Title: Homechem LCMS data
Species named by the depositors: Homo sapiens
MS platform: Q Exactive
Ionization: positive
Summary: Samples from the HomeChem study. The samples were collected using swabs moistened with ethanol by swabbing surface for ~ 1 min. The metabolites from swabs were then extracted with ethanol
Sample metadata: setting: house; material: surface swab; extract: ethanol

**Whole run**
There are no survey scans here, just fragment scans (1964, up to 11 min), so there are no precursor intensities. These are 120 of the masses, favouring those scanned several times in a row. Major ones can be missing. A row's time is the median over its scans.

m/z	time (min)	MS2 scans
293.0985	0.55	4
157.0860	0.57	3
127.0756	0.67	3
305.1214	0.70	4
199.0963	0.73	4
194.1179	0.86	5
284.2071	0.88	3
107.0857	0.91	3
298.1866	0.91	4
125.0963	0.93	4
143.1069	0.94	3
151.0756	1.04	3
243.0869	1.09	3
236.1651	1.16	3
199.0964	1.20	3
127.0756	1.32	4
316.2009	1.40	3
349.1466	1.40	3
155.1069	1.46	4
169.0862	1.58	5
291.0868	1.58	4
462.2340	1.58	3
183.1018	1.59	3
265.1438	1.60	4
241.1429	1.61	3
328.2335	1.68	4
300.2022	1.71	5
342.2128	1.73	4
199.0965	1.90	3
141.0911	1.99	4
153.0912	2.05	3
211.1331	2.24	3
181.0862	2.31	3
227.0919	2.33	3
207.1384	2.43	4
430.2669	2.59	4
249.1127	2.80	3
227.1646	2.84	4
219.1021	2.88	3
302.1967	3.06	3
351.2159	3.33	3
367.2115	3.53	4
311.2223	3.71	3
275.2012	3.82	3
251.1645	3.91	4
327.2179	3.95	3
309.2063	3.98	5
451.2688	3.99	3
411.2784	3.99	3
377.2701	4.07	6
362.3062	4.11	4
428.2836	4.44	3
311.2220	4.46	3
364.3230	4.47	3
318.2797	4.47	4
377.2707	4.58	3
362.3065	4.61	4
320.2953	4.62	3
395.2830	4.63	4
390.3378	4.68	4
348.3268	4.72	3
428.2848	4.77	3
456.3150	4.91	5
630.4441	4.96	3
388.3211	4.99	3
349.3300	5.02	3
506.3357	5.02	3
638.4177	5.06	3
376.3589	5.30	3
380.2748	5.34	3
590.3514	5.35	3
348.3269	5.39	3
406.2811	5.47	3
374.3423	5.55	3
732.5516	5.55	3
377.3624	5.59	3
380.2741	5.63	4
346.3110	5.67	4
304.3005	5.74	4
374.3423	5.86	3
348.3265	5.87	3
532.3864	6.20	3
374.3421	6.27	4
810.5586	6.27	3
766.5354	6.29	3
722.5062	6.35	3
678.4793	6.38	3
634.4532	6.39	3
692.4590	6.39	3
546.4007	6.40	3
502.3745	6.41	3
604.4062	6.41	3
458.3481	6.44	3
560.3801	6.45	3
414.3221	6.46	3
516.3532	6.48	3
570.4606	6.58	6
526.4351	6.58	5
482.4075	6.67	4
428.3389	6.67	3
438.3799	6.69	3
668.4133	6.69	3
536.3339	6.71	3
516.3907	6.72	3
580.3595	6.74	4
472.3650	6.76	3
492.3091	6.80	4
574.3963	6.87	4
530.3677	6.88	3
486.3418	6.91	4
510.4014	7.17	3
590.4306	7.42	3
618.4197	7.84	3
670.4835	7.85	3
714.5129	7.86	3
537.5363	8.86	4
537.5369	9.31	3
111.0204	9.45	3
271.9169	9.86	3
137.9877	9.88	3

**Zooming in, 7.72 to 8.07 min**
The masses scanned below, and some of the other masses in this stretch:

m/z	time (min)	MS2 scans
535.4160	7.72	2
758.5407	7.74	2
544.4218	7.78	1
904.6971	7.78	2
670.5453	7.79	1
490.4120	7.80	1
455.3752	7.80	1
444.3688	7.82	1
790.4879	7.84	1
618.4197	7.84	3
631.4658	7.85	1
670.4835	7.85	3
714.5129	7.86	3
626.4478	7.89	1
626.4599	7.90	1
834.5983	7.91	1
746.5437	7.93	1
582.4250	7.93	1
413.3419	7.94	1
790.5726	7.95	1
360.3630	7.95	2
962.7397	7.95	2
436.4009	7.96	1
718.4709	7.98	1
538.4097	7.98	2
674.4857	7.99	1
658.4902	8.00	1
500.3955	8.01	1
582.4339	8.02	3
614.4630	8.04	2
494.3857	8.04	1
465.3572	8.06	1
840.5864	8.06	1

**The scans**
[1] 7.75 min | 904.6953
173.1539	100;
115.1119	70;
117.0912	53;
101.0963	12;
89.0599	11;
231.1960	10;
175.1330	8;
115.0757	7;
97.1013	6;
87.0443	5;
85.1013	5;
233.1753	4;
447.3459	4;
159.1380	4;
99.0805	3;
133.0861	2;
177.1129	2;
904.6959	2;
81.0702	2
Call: Tentative composition C46H98NO15+. (p = 0.66).
Peak formulas, by exact mass:
- 85.1013 C6H13+
- 87.0443 C4H7O2+
- 89.0599 C4H9O2+
- 97.1013 C7H13+
- 101.0963 C6H13O+
- 115.0757 C6H11O2+
- 115.1119 C7H15O+
- 117.0912 C6H13O2+
- 173.1539 C10H21O2+
- 175.1330 C9H19O3+
- 231.1960 C13H27O3+
- 233.1753 C12H25O4+
- 904.6959 precursor
Candidates for C46H94O15 [M+NH4]+, with the chance of each:
- CCCCOCC(C)OCC(C)OCC(C)OCC(C)OCC(C)OCC(C)OCC(C)OCC(C)OCC(C)OCC(C)OCC(C)OCC(C)OCC(C)OCC(C)O (0.43)
- CCCCOC(C)COC(C)COC(C)COC(C)COC(C)COC(C)COC(C)COC(C)COC(C)COC(C)COC(C)COC(C)COC(C)COC(C)CO (0.09)
- none of these (0.48)

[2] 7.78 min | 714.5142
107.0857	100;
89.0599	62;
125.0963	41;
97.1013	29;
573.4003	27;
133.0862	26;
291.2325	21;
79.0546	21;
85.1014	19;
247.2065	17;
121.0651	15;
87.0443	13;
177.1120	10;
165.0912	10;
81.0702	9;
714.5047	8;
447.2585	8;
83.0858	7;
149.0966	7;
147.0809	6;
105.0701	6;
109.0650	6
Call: Tentative composition C39H72NO10+. This scan alone may not settle the call. (p = 0.51).
Peak formulas, by exact mass:
- 79.0546 C6H7+
- 81.0702 C6H9+
- 83.0858 C6H11+
- 85.1014 C6H13+
- 87.0443 C4H7O2+
- 97.1013 C7H13+
- 105.0701 C8H9+
- 107.0857 C8H11+
- 109.0650 C7H9O+
- 121.0651 C8H9O+
- 125.0963 C8H13O+
- 147.0809 C10H11O+
- 149.0966 C10H13O+
- 165.0912 C10H13O2+
- 247.2065 C17H27O+
- 291.2325 C19H31O2+
- 447.2585 C22H39O9+
- 573.4003 C31H57O9+

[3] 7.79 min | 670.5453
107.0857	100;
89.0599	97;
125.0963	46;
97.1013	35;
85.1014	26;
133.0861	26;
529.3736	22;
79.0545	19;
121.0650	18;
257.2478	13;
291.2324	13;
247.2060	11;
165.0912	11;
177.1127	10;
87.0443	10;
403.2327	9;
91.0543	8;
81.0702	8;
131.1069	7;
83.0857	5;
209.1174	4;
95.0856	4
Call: Likely formula C35H72O10 ([M+NH4]+, ion C35H76NO10+). This scan alone may not settle the call. (p = 0.80).
Peak formulas, by exact mass:
- 79.0545 C6H7+
- 81.0702 C6H9+
- 83.0857 C6H11+
- 85.1014 C6H13+
- 87.0443 C4H7O2+
- 91.0543 C7H7+
- 95.0856 C7H11+
- 97.1013 C7H13+
- 107.0857 C8H11+
- 121.0650 C8H9O+
- 125.0963 C8H13O+
- 131.1069 C7H15O2+
- 165.0912 C10H13O2+
- 209.1174 C12H17O3+
- 247.2060 C17H27O+
- 257.2478 C16H33O2+
- 291.2324 C19H31O2+

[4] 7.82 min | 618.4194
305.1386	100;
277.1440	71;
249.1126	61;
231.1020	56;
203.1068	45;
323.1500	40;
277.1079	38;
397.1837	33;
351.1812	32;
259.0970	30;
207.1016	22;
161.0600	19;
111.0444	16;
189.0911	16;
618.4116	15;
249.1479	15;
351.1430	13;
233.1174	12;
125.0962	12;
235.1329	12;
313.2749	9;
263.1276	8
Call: Tentative formulas, best first: C32H60NO10+, score 0.08. Low-mass fragments fit 125.0962 C8H13O+, 111.0444 C6H7O2+.

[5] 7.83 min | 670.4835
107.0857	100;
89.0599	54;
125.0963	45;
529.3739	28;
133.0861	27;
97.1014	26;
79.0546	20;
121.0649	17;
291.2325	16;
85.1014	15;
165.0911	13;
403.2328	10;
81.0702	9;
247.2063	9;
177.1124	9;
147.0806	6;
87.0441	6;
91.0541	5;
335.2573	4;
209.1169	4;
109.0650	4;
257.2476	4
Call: Low-mass fragments fit 133.0861 C6H13O3+, 125.0963 C8H13O+, 121.0649 C8H9O+, 107.0857 C8H11+, 97.1014 C7H13+, 91.0541 C7H7+, 89.0599 C4H9O2+, 87.0441 C4H7O2+, 85.1014 C6H13+, 81.0702 C6H9+, 79.0546 C6H7+. Commonly read as 133.0861 (polyethylene glycol unit), 89.0599 (polyethylene glycol unit), though other structures fit.

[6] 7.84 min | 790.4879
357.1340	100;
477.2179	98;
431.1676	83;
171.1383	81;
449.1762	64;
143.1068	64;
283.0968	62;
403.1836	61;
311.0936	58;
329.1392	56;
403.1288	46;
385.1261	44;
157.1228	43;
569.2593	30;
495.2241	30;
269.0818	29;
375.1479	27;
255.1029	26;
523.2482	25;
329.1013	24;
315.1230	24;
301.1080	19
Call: Low-mass fragments fit 171.1383 C10H19O2+, 157.1228 C9H17O2+, 143.1068 C8H15O2+.

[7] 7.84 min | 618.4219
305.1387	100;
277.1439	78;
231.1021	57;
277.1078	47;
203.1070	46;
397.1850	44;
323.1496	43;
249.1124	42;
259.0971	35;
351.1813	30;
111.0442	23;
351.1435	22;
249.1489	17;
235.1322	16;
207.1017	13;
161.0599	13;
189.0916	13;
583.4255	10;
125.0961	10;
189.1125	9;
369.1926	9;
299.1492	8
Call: Tentative formulas, best first: C32H60NO10+, score 0.50. Low-mass fragments fit 125.0961 C8H13O+, 111.0442 C6H7O2+.

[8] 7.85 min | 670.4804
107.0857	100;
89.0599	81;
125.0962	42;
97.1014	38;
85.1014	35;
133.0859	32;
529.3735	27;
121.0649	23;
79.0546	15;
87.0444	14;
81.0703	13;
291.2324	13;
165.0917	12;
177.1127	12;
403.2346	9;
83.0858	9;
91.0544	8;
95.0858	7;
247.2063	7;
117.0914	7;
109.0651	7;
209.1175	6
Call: Low-mass fragments fit 165.0917 C10H13O2+, 125.0962 C8H13O+, 121.0649 C8H9O+, 117.0914 C6H13O2+, 109.0651 C7H9O+, 107.0857 C8H11+, 97.1014 C7H13+, 95.0858 C7H11+, 91.0544 C7H7+, 89.0599 C4H9O2+, 87.0444 C4H7O2+, 85.1014 C6H13+, 83.0858 C6H11+, 81.0703 C6H9+, 79.0546 C6H7+. Commonly read as 89.0599 (polyethylene glycol unit), though other structures fit.

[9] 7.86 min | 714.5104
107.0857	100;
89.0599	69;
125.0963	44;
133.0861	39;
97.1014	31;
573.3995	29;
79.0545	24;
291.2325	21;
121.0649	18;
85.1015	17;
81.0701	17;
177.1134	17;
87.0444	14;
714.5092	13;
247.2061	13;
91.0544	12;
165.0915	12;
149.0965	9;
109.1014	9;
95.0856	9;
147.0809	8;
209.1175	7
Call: Low-mass fragments fit 149.0965 C10H13O+, 133.0861 C6H13O3+, 125.0963 C8H13O+, 121.0649 C8H9O+, 109.1014 C8H13+, 107.0857 C8H11+, 97.1014 C7H13+, 95.0856 C7H11+, 91.0544 C7H7+, 89.0599 C4H9O2+, 87.0444 C4H7O2+, 85.1015 C6H13+, 81.0701 C6H9+, 79.0545 C6H7+. Commonly read as 133.0861 (polyethylene glycol unit), 89.0599 (polyethylene glycol unit), though other structures fit.

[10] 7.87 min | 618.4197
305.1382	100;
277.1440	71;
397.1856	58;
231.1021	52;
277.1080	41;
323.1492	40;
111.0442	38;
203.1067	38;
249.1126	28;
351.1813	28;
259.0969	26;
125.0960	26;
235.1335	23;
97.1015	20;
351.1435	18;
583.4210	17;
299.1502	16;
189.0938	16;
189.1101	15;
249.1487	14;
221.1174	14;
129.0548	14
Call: Low-mass fragments fit 129.0548 C6H9O3+, 111.0442 C6H7O2+, 97.1015 C7H13+.

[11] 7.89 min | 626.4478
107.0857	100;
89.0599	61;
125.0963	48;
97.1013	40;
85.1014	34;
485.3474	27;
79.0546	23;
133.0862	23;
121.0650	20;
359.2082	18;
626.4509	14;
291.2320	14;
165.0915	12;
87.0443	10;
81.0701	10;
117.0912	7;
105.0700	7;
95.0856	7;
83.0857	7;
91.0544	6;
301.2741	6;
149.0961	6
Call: Low-mass fragments fit 133.0862 C6H13O3+, 125.0963 C8H13O+, 121.0650 C8H9O+, 117.0912 C6H13O2+, 107.0857 C8H11+, 105.0700 C8H9+, 97.1013 C7H13+, 95.0856 C7H11+, 91.0544 C7H7+, 89.0599 C4H9O2+, 87.0443 C4H7O2+, 85.1014 C6H13+, 83.0857 C6H11+, 81.0701 C6H9+, 79.0546 C6H7+. Commonly read as 133.0862 (polyethylene glycol unit), 89.0599 (polyethylene glycol unit), though other structures fit.

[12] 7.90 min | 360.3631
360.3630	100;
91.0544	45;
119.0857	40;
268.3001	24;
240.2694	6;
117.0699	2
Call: [M]+ of C25H46N; a weak lead is (4-ethylphenyl)methyl-dimethyl-tetradecylazanium, CCCCCCCCCCCCCC[N+](C)(C)Cc1ccc(CC)cc1 or something close to it. (p = 0.51).
Peak formulas, by exact mass:
- 91.0544 C7H7+
- 119.0857 C9H11+
- 240.2694 C16H34N+
- 268.3001 C18H38N+
- 360.3630 precursor
Candidates for C25H46N [M]+, with the chance of each:
- (4-ethylphenyl)methyl-dimethyl-tetradecylazanium, CCCCCCCCCCCCCC[N+](C)(C)Cc1ccc(CC)cc1 (0.49)
- Cetalkonium, CCCCCCCCCCCCCCCC[N+](C)(C)Cc1ccccc1 (0.13)
- none of these (0.38)

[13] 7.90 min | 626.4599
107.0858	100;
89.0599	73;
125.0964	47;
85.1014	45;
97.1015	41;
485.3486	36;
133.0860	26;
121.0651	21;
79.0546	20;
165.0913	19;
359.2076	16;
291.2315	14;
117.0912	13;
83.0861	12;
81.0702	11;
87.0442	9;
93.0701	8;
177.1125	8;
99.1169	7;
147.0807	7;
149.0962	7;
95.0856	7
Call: Low-mass fragments fit 149.0962 C10H13O+, 133.0860 C6H13O3+, 125.0964 C8H13O+, 121.0651 C8H9O+, 117.0912 C6H13O2+, 107.0858 C8H11+, 99.1169 C7H15+, 97.1015 C7H13+, 95.0856 C7H11+, 93.0701 C7H9+, 89.0599 C4H9O2+, 87.0442 C4H7O2+, 85.1014 C6H13+, 83.0861 C6H11+, 81.0702 C6H9+, 79.0546 C6H7+. Commonly read as 133.0860 (polyethylene glycol unit), 89.0599 (polyethylene glycol unit), though other structures fit.

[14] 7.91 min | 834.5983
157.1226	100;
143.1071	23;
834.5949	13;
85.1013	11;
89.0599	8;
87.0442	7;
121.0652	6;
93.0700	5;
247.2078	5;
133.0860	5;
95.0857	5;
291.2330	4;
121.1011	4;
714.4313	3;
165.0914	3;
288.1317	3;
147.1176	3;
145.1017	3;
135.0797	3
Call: Low-mass fragments fit 157.1226 C9H17O2+, 143.1071 C8H15O2+, 121.0652 C8H9O+, 93.0700 C7H9+, 89.0599 C4H9O2+, 87.0442 C4H7O2+, 85.1013 C6H13+.

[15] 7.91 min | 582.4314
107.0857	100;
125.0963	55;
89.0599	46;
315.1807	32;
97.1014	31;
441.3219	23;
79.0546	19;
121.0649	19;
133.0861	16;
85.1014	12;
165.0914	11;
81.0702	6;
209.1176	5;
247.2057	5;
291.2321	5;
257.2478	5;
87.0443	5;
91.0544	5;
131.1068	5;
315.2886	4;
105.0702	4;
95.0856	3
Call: Low-mass fragments fit 133.0861 C6H13O3+, 125.0963 C8H13O+, 121.0649 C8H9O+, 107.0857 C8H11+, 97.1014 C7H13+, 89.0599 C4H9O2+, 85.1014 C6H13+, 81.0702 C6H9+, 79.0546 C6H7+. Commonly read as 133.0861 (polyethylene glycol unit), 89.0599 (polyethylene glycol unit), though other structures fit.

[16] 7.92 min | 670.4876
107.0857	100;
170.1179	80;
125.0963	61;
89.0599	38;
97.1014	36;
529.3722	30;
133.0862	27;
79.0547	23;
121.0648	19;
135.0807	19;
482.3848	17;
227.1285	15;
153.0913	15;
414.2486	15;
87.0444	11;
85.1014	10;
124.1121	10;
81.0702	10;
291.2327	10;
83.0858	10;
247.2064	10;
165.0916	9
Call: Likely formula C37H67NO9 ([M+H]+, ion C37H68NO9+). This scan alone may not settle the call. (p = 0.83).
Peak formulas, by exact mass:
- 79.0547 C6H7+
- 81.0702 C6H9+
- 83.0858 C6H11+
- 85.1014 C6H13+
- 87.0444 C4H7O2+
- 97.1014 C7H13+
- 107.0857 C8H11+
- 121.0648 C8H9O+
- 124.1121 C8H14N+
- 125.0963 C8H13O+
- 135.0807 C9H11O+
- 153.0913 C9H13O2+
- 165.0916 C10H13O2+
- 170.1179 C9H16NO2+
- 227.1285 C12H19O4+
- 247.2064 C17H27O+
- 291.2327 C19H31O2+
- 414.2486 C21H36NO7+
- 482.3848 C28H52NO5+
- 529.3722 C29H53O8+

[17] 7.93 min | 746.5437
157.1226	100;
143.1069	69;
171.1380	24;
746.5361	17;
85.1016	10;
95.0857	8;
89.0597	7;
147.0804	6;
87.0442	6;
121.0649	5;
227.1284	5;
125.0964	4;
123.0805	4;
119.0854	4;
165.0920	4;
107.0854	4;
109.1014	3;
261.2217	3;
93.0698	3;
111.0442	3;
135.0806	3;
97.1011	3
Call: Tentative formulas, best first: C40H76NO11+, score 0.66. If C40H76NO11+: peaks explained: 227.1284 C12H19O4+, 171.1380 C10H19O2+, 157.1226 C9H17O2+, 147.0804 C10H11O+, 143.1069 C8H15O2+, 125.0964 C8H13O+, 121.0649 C8H9O+, 95.0857 C7H11+, 87.0442 C4H7O2+, 85.1016 C6H13+.

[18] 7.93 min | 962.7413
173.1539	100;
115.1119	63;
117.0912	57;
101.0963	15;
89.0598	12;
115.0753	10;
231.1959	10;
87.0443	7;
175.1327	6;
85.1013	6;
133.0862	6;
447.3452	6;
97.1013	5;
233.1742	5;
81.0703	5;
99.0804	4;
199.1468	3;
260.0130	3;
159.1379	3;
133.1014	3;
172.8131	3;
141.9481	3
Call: Tentative composition C49H104NO16+. (p = 0.50).
Peak formulas, by exact mass:
- 81.0703 C6H9+
- 85.1013 C6H13+
- 87.0443 C4H7O2+
- 89.0598 C4H9O2+
- 97.1013 C7H13+
- 99.0804 C6H11O+
- 101.0963 C6H13O+
- 115.0753 C6H11O2+
- 115.1119 C7H15O+
- 117.0912 C6H13O2+
- 133.0862 C6H13O3+
- 173.1539 C10H21O2+
- 175.1327 C9H19O3+
- 231.1959 C13H27O3+
- 233.1742 C12H25O4+
Candidates for C49H100O16 [M+NH4]+, with the chance of each:
- CCCCOCC(C)OCC(C)OCC(C)OCC(C)OCC(C)OCC(C)OCC(C)OCC(C)OCC(C)OCC(C)OCC(C)OCC(C)OCC(C)OCC(C)OCC(C)O (in silico) (0.13)
- none of these (0.87)

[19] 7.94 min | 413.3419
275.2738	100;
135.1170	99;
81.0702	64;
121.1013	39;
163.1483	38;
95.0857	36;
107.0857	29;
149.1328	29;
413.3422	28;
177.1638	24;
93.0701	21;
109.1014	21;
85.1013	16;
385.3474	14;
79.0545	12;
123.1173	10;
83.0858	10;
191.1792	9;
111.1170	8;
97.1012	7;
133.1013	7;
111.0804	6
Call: The ion is C28H45O2+. (p = 0.96).
Peak formulas, by exact mass:
- 79.0545 C6H7+
- 81.0702 C6H9+
- 83.0858 C6H11+
- 85.1013 C6H13+
- 93.0701 C7H9+
- 95.0857 C7H11+
- 97.1012 C7H13+
- 107.0857 C8H11+
- 109.1014 C8H13+
- 111.0804 C7H11O+
- 111.1170 C8H15+
- 121.1013 C9H13+
- 123.1173 C9H15+
- 133.1013 C10H13+
- 135.1170 C10H15+
- 149.1328 C11H17+
- 163.1483 C12H19+
- 177.1638 C13H21+
- 191.1792 C14H23+
- 275.2738 C20H35+
- 385.3474 C27H45O+
- 413.3422 precursor

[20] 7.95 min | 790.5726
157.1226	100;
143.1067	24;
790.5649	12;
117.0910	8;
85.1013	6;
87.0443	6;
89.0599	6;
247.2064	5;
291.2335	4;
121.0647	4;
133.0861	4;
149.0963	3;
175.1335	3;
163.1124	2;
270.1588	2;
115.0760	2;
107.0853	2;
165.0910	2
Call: Low-mass fragments fit 157.1226 C9H17O2+, 143.1067 C8H15O2+, 117.0910 C6H13O2+, 89.0599 C4H9O2+, 87.0443 C4H7O2+, 85.1013 C6H13+.

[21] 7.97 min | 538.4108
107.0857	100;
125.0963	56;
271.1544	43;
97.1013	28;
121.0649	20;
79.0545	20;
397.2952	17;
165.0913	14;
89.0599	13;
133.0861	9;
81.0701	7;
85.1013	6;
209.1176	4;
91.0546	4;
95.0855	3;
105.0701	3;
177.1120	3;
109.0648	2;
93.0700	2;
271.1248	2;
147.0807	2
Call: Tentative composition C31H56NO6+. (p = 0.51).
Peak formulas, by exact mass:
- 79.0545 C6H7+
- 81.0701 C6H9+
- 85.1013 C6H13+
- 97.1013 C7H13+
- 107.0857 C8H11+
- 121.0649 C8H9O+
- 125.0963 C8H13O+
- 165.0913 C10H13O2+
- 209.1176 C12H17O3+
- 271.1544 C14H23O5+
- 397.2952 C23H41O5+

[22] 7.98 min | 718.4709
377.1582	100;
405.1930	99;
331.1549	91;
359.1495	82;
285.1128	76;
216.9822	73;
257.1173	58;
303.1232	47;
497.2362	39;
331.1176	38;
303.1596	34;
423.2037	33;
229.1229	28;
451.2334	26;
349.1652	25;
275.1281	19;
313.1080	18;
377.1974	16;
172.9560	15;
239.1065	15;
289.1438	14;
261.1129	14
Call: Unassigned.

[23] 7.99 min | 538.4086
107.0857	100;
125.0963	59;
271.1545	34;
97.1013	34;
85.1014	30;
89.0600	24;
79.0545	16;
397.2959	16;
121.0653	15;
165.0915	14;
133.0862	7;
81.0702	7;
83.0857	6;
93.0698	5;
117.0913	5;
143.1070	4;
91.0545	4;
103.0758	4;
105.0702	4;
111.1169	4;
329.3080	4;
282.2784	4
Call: Tentative composition C31H56NO6+. (p = 0.51).
Peak formulas, by exact mass:
- 79.0545 C6H7+
- 81.0702 C6H9+
- 83.0857 C6H11+
- 85.1014 C6H13+
- 91.0545 C7H7+
- 93.0698 C7H9+
- 97.1013 C7H13+
- 103.0758 C5H11O2+
- 107.0857 C8H11+
- 117.0913 C6H13O2+
- 121.0653 C8H9O+
- 125.0963 C8H13O+
- 143.1070 C8H15O2+
- 165.0915 C10H13O2+
- 271.1545 C14H23O5+
- 397.2959 C23H41O5+

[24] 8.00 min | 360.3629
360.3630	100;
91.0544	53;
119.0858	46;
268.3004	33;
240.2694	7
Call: [M]+ of C25H46N; a weak lead is (4-ethylphenyl)methyl-dimethyl-tetradecylazanium, CCCCCCCCCCCCCC[N+](C)(C)Cc1ccc(CC)cc1 or something close to it. (p = 0.51).
Peak formulas, by exact mass:
- 91.0544 C7H7+
- 119.0858 C9H11+
- 240.2694 C16H34N+
- 268.3004 C18H38N+
- 360.3630 precursor
Candidates for C25H46N [M]+, with the chance of each:
- (4-ethylphenyl)methyl-dimethyl-tetradecylazanium, CCCCCCCCCCCCCC[N+](C)(C)Cc1ccc(CC)cc1 (0.49)
- Cetalkonium, CCCCCCCCCCCCCCCC[N+](C)(C)Cc1ccccc1 (0.13)
- none of these (0.38)

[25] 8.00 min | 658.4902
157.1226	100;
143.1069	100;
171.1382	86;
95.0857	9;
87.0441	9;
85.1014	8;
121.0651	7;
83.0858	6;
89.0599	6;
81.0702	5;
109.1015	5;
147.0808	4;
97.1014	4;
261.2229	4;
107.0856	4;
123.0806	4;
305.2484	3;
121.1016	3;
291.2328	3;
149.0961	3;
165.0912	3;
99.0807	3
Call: Likely formula C36H64O9 ([M+NH4]+, ion C36H68NO9+). This scan alone may not settle the call. (p = 0.77).
Peak formulas, by exact mass:
- 81.0702 C6H9+
- 83.0858 C6H11+
- 85.1014 C6H13+
- 87.0441 C4H7O2+
- 95.0857 C7H11+
- 109.1015 C8H13+
- 121.0651 C8H9O+
- 143.1069 C8H15O2+
- 147.0808 C10H11O+
- 157.1226 C9H17O2+
- 171.1382 C10H19O2+

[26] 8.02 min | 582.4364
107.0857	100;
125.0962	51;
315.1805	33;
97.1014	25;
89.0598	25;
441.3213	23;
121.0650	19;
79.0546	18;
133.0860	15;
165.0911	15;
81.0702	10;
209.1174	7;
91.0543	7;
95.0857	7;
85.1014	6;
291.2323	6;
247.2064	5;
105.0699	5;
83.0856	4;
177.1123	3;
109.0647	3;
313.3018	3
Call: Tentative formulas, best first: C33H60NO7+, score 0.77. If C33H60NO7+: assigned ions: 441.3213 C25H45O6+, 315.1805 C16H27O6+, 291.2323 C19H31O2+, 247.2064 C17H27O+, 209.1174 C12H17O3+, 165.0911 C10H13O2+, 125.0962 C8H13O+, 121.0650 C8H9O+, 107.0857 C8H11+, 105.0699 C8H9+, 97.1014 C7H13+, 95.0857 C7H11+, 91.0543 C7H7+, 85.1014 C6H13+, 83.0856 C6H11+, 81.0702 C6H9+, 79.0546 C6H7+.

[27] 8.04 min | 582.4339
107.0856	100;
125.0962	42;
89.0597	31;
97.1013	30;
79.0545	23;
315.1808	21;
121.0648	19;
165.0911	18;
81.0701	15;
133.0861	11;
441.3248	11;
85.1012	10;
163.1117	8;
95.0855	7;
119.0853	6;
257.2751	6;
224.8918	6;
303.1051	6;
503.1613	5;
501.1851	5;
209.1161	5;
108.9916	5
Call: Low-mass fragments fit 133.0861 C6H13O3+, 125.0962 C8H13O+, 121.0648 C8H9O+, 119.0853 C9H11+, 107.0856 C8H11+, 97.1013 C7H13+, 95.0855 C7H11+, 89.0597 C4H9O2+, 85.1012 C6H13+, 81.0701 C6H9+, 79.0545 C6H7+. Commonly read as 89.0597 (polyethylene glycol unit), though other structures fit.

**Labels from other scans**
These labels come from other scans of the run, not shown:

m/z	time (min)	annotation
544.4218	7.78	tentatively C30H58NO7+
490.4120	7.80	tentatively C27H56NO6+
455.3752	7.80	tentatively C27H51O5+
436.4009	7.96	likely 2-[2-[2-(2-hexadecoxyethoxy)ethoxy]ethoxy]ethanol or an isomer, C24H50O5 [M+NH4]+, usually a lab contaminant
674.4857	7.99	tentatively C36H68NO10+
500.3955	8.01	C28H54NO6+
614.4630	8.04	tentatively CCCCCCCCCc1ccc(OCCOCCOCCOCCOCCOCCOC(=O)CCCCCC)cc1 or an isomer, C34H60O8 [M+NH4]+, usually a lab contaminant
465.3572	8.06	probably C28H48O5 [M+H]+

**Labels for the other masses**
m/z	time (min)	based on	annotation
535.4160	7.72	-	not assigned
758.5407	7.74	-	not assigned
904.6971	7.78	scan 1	tentatively C46H98NO15+
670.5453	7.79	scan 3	probably C35H72O10 [M+NH4]+
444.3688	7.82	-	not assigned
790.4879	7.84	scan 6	not assigned
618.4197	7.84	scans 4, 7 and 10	not assigned
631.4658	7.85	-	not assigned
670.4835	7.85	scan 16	probably C37H67NO9 [M+H]+
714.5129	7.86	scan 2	tentatively C39H72NO10+
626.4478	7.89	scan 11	not assigned
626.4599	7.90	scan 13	not assigned
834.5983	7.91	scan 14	not assigned
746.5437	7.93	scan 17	not assigned
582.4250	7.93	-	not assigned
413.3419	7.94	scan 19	C28H45O2+
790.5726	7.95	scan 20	not assigned
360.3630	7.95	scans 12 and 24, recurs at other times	tentatively (4-ethylphenyl)methyl-dimethyl-tetradecylazanium or an isomer, C25H46N [M]+, usually a lab contaminant (perhaps background, or a peak's tail)
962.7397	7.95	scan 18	tentatively C49H104NO16+
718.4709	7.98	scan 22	not assigned
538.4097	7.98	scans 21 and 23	tentatively C31H56NO6+
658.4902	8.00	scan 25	probably C36H64O9 [M+NH4]+
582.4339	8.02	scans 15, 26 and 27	not assigned
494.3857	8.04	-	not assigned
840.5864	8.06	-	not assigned